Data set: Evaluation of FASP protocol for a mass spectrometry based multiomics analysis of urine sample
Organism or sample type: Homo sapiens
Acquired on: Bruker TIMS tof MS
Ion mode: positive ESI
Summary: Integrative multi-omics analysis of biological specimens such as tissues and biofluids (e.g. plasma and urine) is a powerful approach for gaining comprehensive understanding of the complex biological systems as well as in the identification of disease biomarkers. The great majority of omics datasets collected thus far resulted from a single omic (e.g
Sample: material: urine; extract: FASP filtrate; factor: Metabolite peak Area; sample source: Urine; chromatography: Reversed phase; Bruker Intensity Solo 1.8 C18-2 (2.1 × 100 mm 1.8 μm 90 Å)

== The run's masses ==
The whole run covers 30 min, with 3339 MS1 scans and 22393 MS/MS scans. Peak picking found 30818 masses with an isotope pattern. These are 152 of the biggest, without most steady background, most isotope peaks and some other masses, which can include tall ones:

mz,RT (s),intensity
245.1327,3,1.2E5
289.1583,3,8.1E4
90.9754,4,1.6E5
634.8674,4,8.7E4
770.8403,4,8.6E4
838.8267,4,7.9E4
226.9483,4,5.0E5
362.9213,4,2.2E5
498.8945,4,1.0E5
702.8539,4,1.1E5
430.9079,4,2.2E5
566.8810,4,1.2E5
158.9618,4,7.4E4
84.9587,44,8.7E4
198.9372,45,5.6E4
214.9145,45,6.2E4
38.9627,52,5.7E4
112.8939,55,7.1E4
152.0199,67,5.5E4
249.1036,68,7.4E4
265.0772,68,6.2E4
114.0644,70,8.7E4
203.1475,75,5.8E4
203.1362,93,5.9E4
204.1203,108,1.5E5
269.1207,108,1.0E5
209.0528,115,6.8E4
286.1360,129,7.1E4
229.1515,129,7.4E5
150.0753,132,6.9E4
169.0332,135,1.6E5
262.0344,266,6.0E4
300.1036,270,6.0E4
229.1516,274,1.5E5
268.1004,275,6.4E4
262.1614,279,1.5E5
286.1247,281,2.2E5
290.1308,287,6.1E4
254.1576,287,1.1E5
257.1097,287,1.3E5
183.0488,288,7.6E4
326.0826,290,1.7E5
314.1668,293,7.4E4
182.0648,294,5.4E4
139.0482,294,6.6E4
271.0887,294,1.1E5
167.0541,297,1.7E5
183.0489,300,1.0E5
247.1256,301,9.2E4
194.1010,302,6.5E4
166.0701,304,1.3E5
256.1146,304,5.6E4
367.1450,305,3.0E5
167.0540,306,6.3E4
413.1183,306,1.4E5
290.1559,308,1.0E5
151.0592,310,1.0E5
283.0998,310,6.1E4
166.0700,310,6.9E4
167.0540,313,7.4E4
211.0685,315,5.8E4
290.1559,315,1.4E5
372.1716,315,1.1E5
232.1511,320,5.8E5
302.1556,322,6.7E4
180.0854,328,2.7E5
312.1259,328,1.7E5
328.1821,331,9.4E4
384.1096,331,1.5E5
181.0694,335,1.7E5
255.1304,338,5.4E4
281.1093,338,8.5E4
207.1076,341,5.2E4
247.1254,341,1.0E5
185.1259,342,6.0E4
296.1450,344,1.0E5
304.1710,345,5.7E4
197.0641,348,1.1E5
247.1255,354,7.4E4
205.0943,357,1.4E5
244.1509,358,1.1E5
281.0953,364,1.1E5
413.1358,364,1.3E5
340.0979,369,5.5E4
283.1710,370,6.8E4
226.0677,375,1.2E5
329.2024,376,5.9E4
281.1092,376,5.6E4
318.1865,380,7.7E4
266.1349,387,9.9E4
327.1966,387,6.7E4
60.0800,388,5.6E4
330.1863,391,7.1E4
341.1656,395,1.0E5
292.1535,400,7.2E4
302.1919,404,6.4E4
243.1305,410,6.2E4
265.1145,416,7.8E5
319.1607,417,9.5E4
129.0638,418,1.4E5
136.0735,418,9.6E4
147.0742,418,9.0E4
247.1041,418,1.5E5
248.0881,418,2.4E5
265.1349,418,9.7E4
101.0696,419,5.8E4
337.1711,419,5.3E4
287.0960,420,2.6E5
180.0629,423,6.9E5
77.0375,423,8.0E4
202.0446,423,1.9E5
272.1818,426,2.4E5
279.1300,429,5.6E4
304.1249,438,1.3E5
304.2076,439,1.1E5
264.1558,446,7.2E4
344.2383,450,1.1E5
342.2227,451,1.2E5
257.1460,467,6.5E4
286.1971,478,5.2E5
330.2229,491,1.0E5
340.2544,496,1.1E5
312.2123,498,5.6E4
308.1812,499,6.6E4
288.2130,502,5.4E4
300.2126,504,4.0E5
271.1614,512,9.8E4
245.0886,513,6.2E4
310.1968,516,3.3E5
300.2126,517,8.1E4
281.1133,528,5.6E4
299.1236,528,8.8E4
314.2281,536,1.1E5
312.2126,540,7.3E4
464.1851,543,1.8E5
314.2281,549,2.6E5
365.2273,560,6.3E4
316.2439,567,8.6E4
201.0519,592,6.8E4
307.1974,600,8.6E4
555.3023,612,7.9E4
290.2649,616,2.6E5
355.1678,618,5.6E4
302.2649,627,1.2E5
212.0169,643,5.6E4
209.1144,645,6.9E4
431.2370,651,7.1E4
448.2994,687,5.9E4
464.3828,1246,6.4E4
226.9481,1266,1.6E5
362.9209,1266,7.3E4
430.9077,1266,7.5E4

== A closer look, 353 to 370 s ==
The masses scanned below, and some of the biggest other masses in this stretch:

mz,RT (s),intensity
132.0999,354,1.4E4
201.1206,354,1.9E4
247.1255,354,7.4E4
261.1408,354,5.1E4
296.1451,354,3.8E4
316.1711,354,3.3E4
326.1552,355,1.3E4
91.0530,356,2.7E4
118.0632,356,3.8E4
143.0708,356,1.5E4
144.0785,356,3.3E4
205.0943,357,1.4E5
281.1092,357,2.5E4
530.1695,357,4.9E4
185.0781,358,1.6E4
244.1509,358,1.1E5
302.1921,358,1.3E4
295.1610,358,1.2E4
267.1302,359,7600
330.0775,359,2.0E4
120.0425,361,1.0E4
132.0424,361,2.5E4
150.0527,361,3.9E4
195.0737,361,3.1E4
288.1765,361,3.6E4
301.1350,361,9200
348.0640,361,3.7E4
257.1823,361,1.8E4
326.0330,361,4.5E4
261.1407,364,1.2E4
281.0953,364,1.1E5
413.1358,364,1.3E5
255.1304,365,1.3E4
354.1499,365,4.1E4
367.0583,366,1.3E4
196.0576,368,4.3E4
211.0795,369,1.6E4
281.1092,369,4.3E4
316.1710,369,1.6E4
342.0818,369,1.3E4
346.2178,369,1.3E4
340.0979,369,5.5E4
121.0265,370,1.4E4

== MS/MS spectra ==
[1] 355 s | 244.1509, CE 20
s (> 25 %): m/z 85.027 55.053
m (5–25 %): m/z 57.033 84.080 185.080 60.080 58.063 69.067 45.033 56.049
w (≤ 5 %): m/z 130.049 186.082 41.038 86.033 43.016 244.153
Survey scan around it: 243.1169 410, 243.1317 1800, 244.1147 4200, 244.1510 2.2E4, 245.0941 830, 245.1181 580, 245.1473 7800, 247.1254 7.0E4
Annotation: Ion formula C12H22NO4+; adduct and structure open. Likely class: Fatty Acyls.
Peaks: m/z 41.038 C3H5+; m/z 43.016 C2H3O+; m/z 45.033 C2H5O+; m/z 55.053 C4H7+; m/z 56.049 C3H6N+; m/z 57.033 C3H5O+; m/z 58.063 C3H8N+; m/z 60.080 C3H10N+; m/z 84.080 C5H10N+; m/z 85.027 C4H5O2+; m/z 130.049 C5H8NO3+; m/z 185.080 C9H13O4+ (C3H9N lost); m/z 244.153 C12H22NO4+ (precursor)

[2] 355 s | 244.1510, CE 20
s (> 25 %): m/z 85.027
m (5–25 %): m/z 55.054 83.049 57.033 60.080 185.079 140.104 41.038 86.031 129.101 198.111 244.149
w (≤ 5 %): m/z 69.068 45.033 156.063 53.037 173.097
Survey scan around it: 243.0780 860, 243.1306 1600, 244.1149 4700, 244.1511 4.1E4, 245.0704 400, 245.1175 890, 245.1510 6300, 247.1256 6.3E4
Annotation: Ion formula C12H22NO4+; adduct and structure open. Likely class: Fatty Acyls.
Peaks: m/z 41.038 C3H5+; m/z 45.033 C2H5O+; m/z 53.037 C4H5+; m/z 55.054 C4H7+; m/z 57.033 C3H5O+; m/z 60.080 C3H10N+; m/z 69.068 C5H9+; m/z 83.049 C5H7O+; m/z 85.027 C4H5O2+; m/z 140.104 C8H14NO+; m/z 173.097 C12H13O+; m/z 185.079 C9H13O4+ (C3H9N lost); m/z 198.111 C10H16NO3+ (C2H6O lost)

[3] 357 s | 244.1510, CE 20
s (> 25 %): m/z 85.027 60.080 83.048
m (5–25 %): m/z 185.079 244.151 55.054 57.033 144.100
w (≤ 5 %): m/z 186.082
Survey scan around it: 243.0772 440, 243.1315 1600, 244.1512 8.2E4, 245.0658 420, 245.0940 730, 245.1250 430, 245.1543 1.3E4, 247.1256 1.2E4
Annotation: Ion formula C12H22NO4+; adduct and structure open.
Peaks: m/z 55.054 C4H7+; m/z 57.033 C3H5O+; m/z 60.080 C3H10N+; m/z 83.048 C5H7O+; m/z 85.027 C4H5O2+; m/z 144.100 C7H14NO2+; m/z 185.079 C9H13O4+ (C3H9N lost); m/z 244.151 C12H22NO4+ (precursor)

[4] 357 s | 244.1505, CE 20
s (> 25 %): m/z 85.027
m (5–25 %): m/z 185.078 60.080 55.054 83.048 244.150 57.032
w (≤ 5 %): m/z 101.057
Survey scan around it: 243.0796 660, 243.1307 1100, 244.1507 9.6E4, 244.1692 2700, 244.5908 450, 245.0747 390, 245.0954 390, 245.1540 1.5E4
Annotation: Ion formula C12H22NO4+; adduct and structure open. Likely class: Fatty Acyls.
Peaks: m/z 55.054 C4H7+; m/z 57.032 C3H5O+; m/z 60.080 C3H10N+; m/z 83.048 C5H7O+; m/z 85.027 C4H5O2+; m/z 185.078 C9H13O4+ (C3H9N lost); m/z 244.150 C12H22NO4+ (precursor)

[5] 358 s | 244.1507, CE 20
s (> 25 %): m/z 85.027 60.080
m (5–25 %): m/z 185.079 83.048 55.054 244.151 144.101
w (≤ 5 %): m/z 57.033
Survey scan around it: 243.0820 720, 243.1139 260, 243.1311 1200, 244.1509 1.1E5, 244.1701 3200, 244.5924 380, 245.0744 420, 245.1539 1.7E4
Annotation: Ion formula C12H22NO4+; adduct and structure open. Likely class: Fatty Acyls.
Peaks: m/z 55.054 C4H7+; m/z 57.033 C3H5O+; m/z 60.080 C3H10N+; m/z 83.048 C5H7O+; m/z 85.027 C4H5O2+; m/z 144.101 C7H14NO2+; m/z 185.079 C9H13O4+ (C3H9N lost); m/z 244.151 C12H22NO4+ (precursor)

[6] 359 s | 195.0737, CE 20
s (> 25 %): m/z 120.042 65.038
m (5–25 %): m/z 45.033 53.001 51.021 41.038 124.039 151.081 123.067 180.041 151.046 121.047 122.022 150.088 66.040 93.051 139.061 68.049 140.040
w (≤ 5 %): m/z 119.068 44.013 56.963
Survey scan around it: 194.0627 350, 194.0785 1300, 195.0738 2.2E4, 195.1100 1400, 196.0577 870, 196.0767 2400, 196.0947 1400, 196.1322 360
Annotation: Tentatively 4-Aminohippuric acid, Nc1ccc(C(=O)NCC(=O)O)cc1 (C9H10N2O3, [M+H]+).
Peaks: m/z 41.038 C3H5+; m/z 44.013 CH2NO+; m/z 45.033 C2H5O+; m/z 51.021 C4H3+; m/z 53.001 C3HO+; m/z 65.038 C5H5+; m/z 68.049 C4H6N+; m/z 120.042 C7H6NO+ (C2H5NO2 lost); m/z 122.022 C6H4NO2+ (C3H7NO lost); m/z 124.039 C6H6NO2+ (C3H5NO lost)
Structure candidates for C9H10N2O3 [M+H]+, most likely first: 4-Aminohippuric acid, Nc1ccc(C(=O)NCC(=O)O)cc1: 61%; something else: 39%

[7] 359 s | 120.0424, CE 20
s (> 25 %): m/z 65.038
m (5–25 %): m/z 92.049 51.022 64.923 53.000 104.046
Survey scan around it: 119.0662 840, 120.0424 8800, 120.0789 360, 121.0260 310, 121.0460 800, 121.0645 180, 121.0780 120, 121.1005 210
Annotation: Appears at about the same time as scan 6, which has this ion among its fragments, so it may be a piece formed before the scan. Going by this scan only: Ion formula C7H6NO+; adduct and structure open.
Peaks: m/z 51.022 C4H3+ (C3H3NO lost); m/z 65.038 C5H5+ (C2HNO lost); m/z 92.049 C6H6N+ (CO lost)
Structure candidates, most likely first: 2-Aminobenzoic acid, Nc1ccccc1C(=O)O as [M+H-H2O]+: 16%; 2-Hydroxybenzonitrile, N#Cc1ccccc1O as [M+H]+: 4%; something else: 80%

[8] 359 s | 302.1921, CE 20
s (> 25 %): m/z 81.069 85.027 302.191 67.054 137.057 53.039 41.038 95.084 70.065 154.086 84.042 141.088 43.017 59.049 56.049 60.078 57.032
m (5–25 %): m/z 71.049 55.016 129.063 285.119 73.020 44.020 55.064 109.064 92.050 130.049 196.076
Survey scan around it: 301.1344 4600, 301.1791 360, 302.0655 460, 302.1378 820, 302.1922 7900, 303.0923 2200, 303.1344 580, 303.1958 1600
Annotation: Best ion formula, uncertain: C15H28NO5+. A better scan would help confirm this.
Peaks: m/z 41.038 C3H5+; m/z 43.017 C2H3O+; m/z 53.039 C4H5+; m/z 55.016 C3H3O+; m/z 56.049 C3H6N+; m/z 57.032 C3H5O+; m/z 59.049 C3H7O+; m/z 67.054 C5H7+; m/z 70.065 C4H8N+; m/z 71.049 C4H7O+; m/z 81.069 C6H9+; m/z 85.027 C4H5O2+; m/z 92.050 C6H6N+; m/z 95.084 C7H11+; m/z 109.064 C7H9O+; m/z 130.049 C5H8NO3+; m/z 137.057 C8H9O2+; m/z 154.086 C8H12NO2+; m/z 302.191 C15H28NO5+ (precursor)

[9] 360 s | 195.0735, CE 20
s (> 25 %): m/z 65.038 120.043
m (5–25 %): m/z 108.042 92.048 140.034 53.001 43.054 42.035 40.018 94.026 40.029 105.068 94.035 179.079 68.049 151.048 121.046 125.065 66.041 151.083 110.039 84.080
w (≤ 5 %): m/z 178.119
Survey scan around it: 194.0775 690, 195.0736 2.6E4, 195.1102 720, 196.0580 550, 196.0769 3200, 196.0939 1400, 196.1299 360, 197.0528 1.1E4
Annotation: Tentatively 4-Aminohippuric acid, Nc1ccc(C(=O)NCC(=O)O)cc1 (C9H10N2O3, [M+H]+). Likely class: Benzene and substituted derivatives.
Peaks: m/z 40.018 C2H2N+; m/z 42.035 C2H4N+; m/z 43.054 C3H7+; m/z 53.001 C3HO+; m/z 65.038 C5H5+; m/z 68.049 C4H6N+; m/z 92.048 C6H6N+; m/z 94.026 C5H4NO+; m/z 105.068 C8H9+ (CH2N2O3 lost); m/z 108.042 C6H6NO+ (C3H5NO2 lost); m/z 120.043 C7H6NO+ (C2H5NO2 lost); m/z 140.034 C6H6NO3+ (C3H5N lost); m/z 151.048 C7H7N2O2+ (C2H4O lost)
Structure candidates for C9H10N2O3 [M+H]+, most likely first: 4-Aminohippuric acid, Nc1ccc(C(=O)NCC(=O)O)cc1: 61%; 2-Aminohippuric acid, Nc1ccccc1C(=O)NCC(=O)O: 3%; something else: 36%

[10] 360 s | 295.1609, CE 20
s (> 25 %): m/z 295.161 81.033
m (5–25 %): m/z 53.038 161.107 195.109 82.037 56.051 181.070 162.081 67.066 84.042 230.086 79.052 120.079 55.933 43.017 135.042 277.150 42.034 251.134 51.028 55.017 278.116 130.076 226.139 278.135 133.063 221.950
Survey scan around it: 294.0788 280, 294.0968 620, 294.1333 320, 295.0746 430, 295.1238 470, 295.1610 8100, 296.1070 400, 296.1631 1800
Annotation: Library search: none. Candidate ion formulas, none certain: C13H24N2NaO4+, score 0.13; C10H23N4O6+, score 0.12. Mass differences fit NH3 to 278.135, H2O to 277.150. Fragments with one fitting formula: 56.051 C3H6N+, 55.017 C3H3O+, 43.017 C2H3O+, 42.034 C2H4N+.

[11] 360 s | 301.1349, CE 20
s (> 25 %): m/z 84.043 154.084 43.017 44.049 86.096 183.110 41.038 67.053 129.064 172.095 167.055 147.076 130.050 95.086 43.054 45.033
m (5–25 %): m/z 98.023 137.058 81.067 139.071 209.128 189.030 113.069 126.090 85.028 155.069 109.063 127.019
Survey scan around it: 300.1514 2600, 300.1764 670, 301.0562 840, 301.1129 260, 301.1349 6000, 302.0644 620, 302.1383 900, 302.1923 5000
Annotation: Best ion formula, uncertain: C13H21N2O6+. A better scan would help confirm this.
Peaks: m/z 41.038 C3H5+; m/z 43.017 C2H3O+; m/z 43.054 C3H7+; m/z 44.049 C2H6N+; m/z 45.033 C2H5O+; m/z 67.053 C5H7+; m/z 84.043 C4H6NO+; m/z 85.028 C4H5O2+; m/z 86.096 C5H12N+; m/z 95.086 C7H11+; m/z 98.023 C4H4NO2+; m/z 109.063 C7H9O+; m/z 113.069 C5H9N2O+; m/z 126.090 C7H12NO+; m/z 129.064 C5H9N2O2+; m/z 130.050 C5H8NO3+; m/z 137.058 C8H9O2+; m/z 139.071 C3H11N2O4+; m/z 147.076 C5H11N2O3+; m/z 154.084 C8H12NO2+; m/z 155.069 C8H11O3+; m/z 167.055 C5H11O6+; m/z 172.095 C8H14NO3+; m/z 183.110 C9H15N2O2+; m/z 209.128 C11H17N2O2+ (C2H4O4 lost)

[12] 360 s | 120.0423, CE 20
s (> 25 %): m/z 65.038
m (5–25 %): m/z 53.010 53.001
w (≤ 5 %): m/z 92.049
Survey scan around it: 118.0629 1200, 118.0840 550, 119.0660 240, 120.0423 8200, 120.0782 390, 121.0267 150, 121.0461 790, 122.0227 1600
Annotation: Appears at about the same time as scan 6, whose fragments include this mass, so it may be a piece broken off in the ion source. From this scan alone: Ion formula C7H6NO+; adduct and structure open.
Peaks: m/z 53.001 C3HO+ (C4H5N lost); m/z 65.038 C5H5+ (C2HNO lost); m/z 92.049 C6H6N+ (CO lost)

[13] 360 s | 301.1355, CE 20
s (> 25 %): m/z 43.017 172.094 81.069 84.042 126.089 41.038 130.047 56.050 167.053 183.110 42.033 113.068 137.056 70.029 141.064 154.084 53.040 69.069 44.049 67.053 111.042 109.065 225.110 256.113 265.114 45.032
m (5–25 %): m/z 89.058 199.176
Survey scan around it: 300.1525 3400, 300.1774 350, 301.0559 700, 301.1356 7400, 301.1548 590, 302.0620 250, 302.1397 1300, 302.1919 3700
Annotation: Best ion formula, uncertain: C13H21N2O6+. A better scan would help confirm this.
Peaks: m/z 41.038 C3H5+; m/z 42.033 C2H4N+; m/z 43.017 C2H3O+; m/z 44.049 C2H6N+; m/z 45.032 C2H5O+; m/z 53.040 C4H5+; m/z 56.050 C3H6N+; m/z 67.053 C5H7+; m/z 69.069 C5H9+; m/z 70.029 C3H4NO+; m/z 81.069 C6H9+; m/z 84.042 C4H6NO+; m/z 89.058 C4H9O2+; m/z 109.065 C7H9O+; m/z 111.042 C6H7O2+; m/z 137.056 C3H9N2O4+; m/z 141.064 C6H9N2O2+; m/z 154.084 C8H12NO2+; m/z 167.053 C5H11O6+; m/z 172.094 C8H14NO3+; m/z 183.110 C9H15N2O2+; m/z 225.110 C12H17O4+ (CH4N2O2 lost); m/z 265.114 C13H17N2O4+ (2 H2O lost)

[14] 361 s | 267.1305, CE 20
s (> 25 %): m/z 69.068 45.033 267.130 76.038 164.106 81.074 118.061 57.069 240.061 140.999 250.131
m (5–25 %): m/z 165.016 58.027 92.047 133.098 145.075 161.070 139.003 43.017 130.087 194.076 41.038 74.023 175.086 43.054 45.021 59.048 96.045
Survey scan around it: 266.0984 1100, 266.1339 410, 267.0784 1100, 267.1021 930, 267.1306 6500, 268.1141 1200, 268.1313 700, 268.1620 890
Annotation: Best ion formula, uncertain: C13H19N2O4+. The call may need more than this one scan.
Peaks: m/z 41.038 C3H5+; m/z 43.017 C2H3O+; m/z 43.054 C3H7+; m/z 45.033 C2H5O+; m/z 57.069 C4H9+; m/z 58.027 C2H4NO+; m/z 59.048 C3H7O+; m/z 69.068 C5H9+; m/z 74.023 C2H4NO2+; m/z 76.038 C2H6NO2+; m/z 96.045 C5H6NO+; m/z 130.087 C6H12NO2+; m/z 133.098 C5H13N2O2+; m/z 145.075 C9H9N2+; m/z 161.070 C9H9N2O+; m/z 164.106 C10H14NO+; m/z 165.016 C8H5O4+; m/z 175.086 C10H11N2O+ (C3H8O3 lost); m/z 267.130 C13H19N2O4+ (precursor)

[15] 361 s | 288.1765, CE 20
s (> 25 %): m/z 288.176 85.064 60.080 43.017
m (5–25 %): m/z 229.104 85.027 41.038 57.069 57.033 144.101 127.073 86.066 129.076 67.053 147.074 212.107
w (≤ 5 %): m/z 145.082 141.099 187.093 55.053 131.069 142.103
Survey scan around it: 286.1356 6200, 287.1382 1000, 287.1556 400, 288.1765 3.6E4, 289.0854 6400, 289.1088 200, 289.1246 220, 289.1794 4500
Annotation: Best ion formula, uncertain: C14H26NO5+.
Peaks: m/z 41.038 C3H5+; m/z 43.017 C2H3O+; m/z 55.053 C4H7+; m/z 57.033 C3H5O+; m/z 57.069 C4H9+; m/z 60.080 C3H10N+; m/z 67.053 C5H7+; m/z 85.027 C4H5O2+; m/z 85.064 C5H9O+; m/z 131.069 C6H11O3+; m/z 144.101 C7H14NO2+; m/z 229.104 C11H17O5+ (C3H9N lost); m/z 288.176 C14H26NO5+ (precursor)

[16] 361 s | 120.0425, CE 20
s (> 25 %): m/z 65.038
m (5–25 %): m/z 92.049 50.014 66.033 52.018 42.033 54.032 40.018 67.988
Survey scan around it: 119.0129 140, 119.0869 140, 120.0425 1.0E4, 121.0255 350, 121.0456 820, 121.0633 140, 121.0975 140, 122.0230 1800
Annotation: Elutes with scan 6, which has this ion among its fragments, so it may be a piece formed before the scan. From this scan alone: Ion C7H6NO+, likely [M+H]+ of C7H5NO; structure open.
Peaks: m/z 40.018 C2H2N+ (C5H4O lost); m/z 52.018 C3H2N+ (C4H4O lost); m/z 54.032 C3H4N+ (C4H2O lost); m/z 65.038 C5H5+ (C2HNO lost); m/z 66.033 C4H4N+ (C3H2O lost); m/z 92.049 C6H6N+ (CO lost)
Structure candidates, most likely first: Benzisoxazole, c1ccc2oncc2c1 as [M+H]+: 9%; Benzoxazole, c1ccc2ocnc2c1 as [M+H]+: 9%; Anthranil, c1ccc2nocc2c1 as [M+H]+: 6%; 2-Aminobenzoic acid, Nc1ccccc1C(=O)O as [M+H-H2O]+: 3%; something else: 73%

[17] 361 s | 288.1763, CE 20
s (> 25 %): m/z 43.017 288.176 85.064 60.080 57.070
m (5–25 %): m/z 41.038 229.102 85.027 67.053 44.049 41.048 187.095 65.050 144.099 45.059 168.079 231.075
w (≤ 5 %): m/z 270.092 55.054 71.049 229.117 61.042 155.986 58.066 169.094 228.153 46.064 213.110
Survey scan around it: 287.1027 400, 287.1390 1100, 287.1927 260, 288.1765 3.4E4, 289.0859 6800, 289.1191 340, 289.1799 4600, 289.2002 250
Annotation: Best ion formula, uncertain: C14H26NO5+.
Peaks: m/z 41.038 C3H5+; m/z 43.017 C2H3O+; m/z 44.049 C2H6N+; m/z 46.064 C2H8N+; m/z 55.054 C4H7+; m/z 57.070 C4H9+; m/z 58.066 C3H8N+; m/z 60.080 C3H10N+; m/z 67.053 C5H7+; m/z 71.049 C4H7O+; m/z 85.027 C4H5O2+; m/z 85.064 C5H9O+; m/z 187.095 C9H15O4+; m/z 213.110 C11H17O4+ (C3H9NO lost); m/z 288.176 C14H26NO5+ (precursor)

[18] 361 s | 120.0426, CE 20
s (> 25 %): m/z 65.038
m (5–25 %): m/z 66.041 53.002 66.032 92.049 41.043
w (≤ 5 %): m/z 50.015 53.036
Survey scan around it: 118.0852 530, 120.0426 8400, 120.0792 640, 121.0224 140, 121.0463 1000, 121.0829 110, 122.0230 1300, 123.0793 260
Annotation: Elutes with scan 6, whose fragments include this mass, so it may be a piece formed before the scan. From this scan alone: Ion formula C7H6NO+; adduct and structure open.
Peaks: m/z 53.002 C3HO+ (C4H5N lost); m/z 53.036 C4H5+ (C3HNO lost); m/z 65.038 C5H5+ (C2HNO lost); m/z 66.032 C4H4N+ (C3H2O lost); m/z 92.049 C6H6N+ (CO lost)

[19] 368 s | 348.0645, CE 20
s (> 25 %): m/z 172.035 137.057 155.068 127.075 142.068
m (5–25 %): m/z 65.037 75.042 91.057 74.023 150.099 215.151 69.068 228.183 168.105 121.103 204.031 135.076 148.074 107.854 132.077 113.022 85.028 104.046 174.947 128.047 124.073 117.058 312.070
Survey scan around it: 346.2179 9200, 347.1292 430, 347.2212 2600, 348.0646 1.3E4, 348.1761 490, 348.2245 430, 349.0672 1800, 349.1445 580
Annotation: Best ion formula, uncertain: C14H15NNaO8+. Another ion of the same compound would help confirm this.
Peaks: m/z 69.068 C5H9+; m/z 74.023 C2H4NO2+; m/z 75.042 C3H7O2+; m/z 85.028 C4H5O2+; m/z 104.046 C5H7NNa+; m/z 127.075 C7H11O2+; m/z 128.047 C7H7NNa+; m/z 132.077 C7H11NNa+; m/z 172.035 C8H7NNaO2+

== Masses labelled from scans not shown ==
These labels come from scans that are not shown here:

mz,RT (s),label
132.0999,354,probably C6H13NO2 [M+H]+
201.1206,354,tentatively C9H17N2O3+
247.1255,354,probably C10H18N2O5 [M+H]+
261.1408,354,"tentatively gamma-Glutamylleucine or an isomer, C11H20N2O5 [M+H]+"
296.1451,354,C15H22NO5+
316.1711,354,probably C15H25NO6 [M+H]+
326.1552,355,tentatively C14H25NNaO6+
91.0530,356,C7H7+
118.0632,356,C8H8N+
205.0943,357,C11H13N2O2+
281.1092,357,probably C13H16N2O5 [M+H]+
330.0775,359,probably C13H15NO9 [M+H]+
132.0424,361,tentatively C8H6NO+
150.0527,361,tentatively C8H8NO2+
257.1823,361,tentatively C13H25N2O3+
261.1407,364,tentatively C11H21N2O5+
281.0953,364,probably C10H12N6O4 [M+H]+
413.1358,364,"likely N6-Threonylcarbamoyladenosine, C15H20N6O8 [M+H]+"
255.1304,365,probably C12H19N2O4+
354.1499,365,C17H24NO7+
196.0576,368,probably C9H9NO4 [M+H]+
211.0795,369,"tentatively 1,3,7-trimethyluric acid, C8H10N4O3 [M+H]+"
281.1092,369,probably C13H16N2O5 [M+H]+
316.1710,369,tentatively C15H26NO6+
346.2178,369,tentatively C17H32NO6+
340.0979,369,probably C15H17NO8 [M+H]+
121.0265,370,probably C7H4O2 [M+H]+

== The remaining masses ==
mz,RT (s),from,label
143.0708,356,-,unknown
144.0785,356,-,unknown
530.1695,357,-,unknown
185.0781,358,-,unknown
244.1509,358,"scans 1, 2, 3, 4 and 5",C12H22NO4+
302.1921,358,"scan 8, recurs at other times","tentatively C15H28NO5+ (perhaps background, or a peak's tail)"
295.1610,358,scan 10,unknown
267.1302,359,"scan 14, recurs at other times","tentatively C13H19N2O4+ (perhaps background, or a peak's tail)"
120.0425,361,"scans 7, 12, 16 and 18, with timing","C7H6NO+, probably an in-source fragment of the molecule that gives 195.0737 (tentatively 4-Aminohippuric acid)"
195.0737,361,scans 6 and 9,"tentatively 4-Aminohippuric acid, C9H10N2O3 [M+H]+"
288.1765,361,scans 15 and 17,tentatively C14H26NO5+
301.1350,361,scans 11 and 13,tentatively C13H21N2O6+
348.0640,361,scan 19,tentatively C14H15NNaO8+
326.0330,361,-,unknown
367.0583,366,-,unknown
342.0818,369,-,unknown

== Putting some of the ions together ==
- At 361 s, 2 masses probably come from one molecule, tentatively 4-Aminohippuric acid (C9H10N2O3): 195.0737 [M+H]+ and 120.0425 fragment.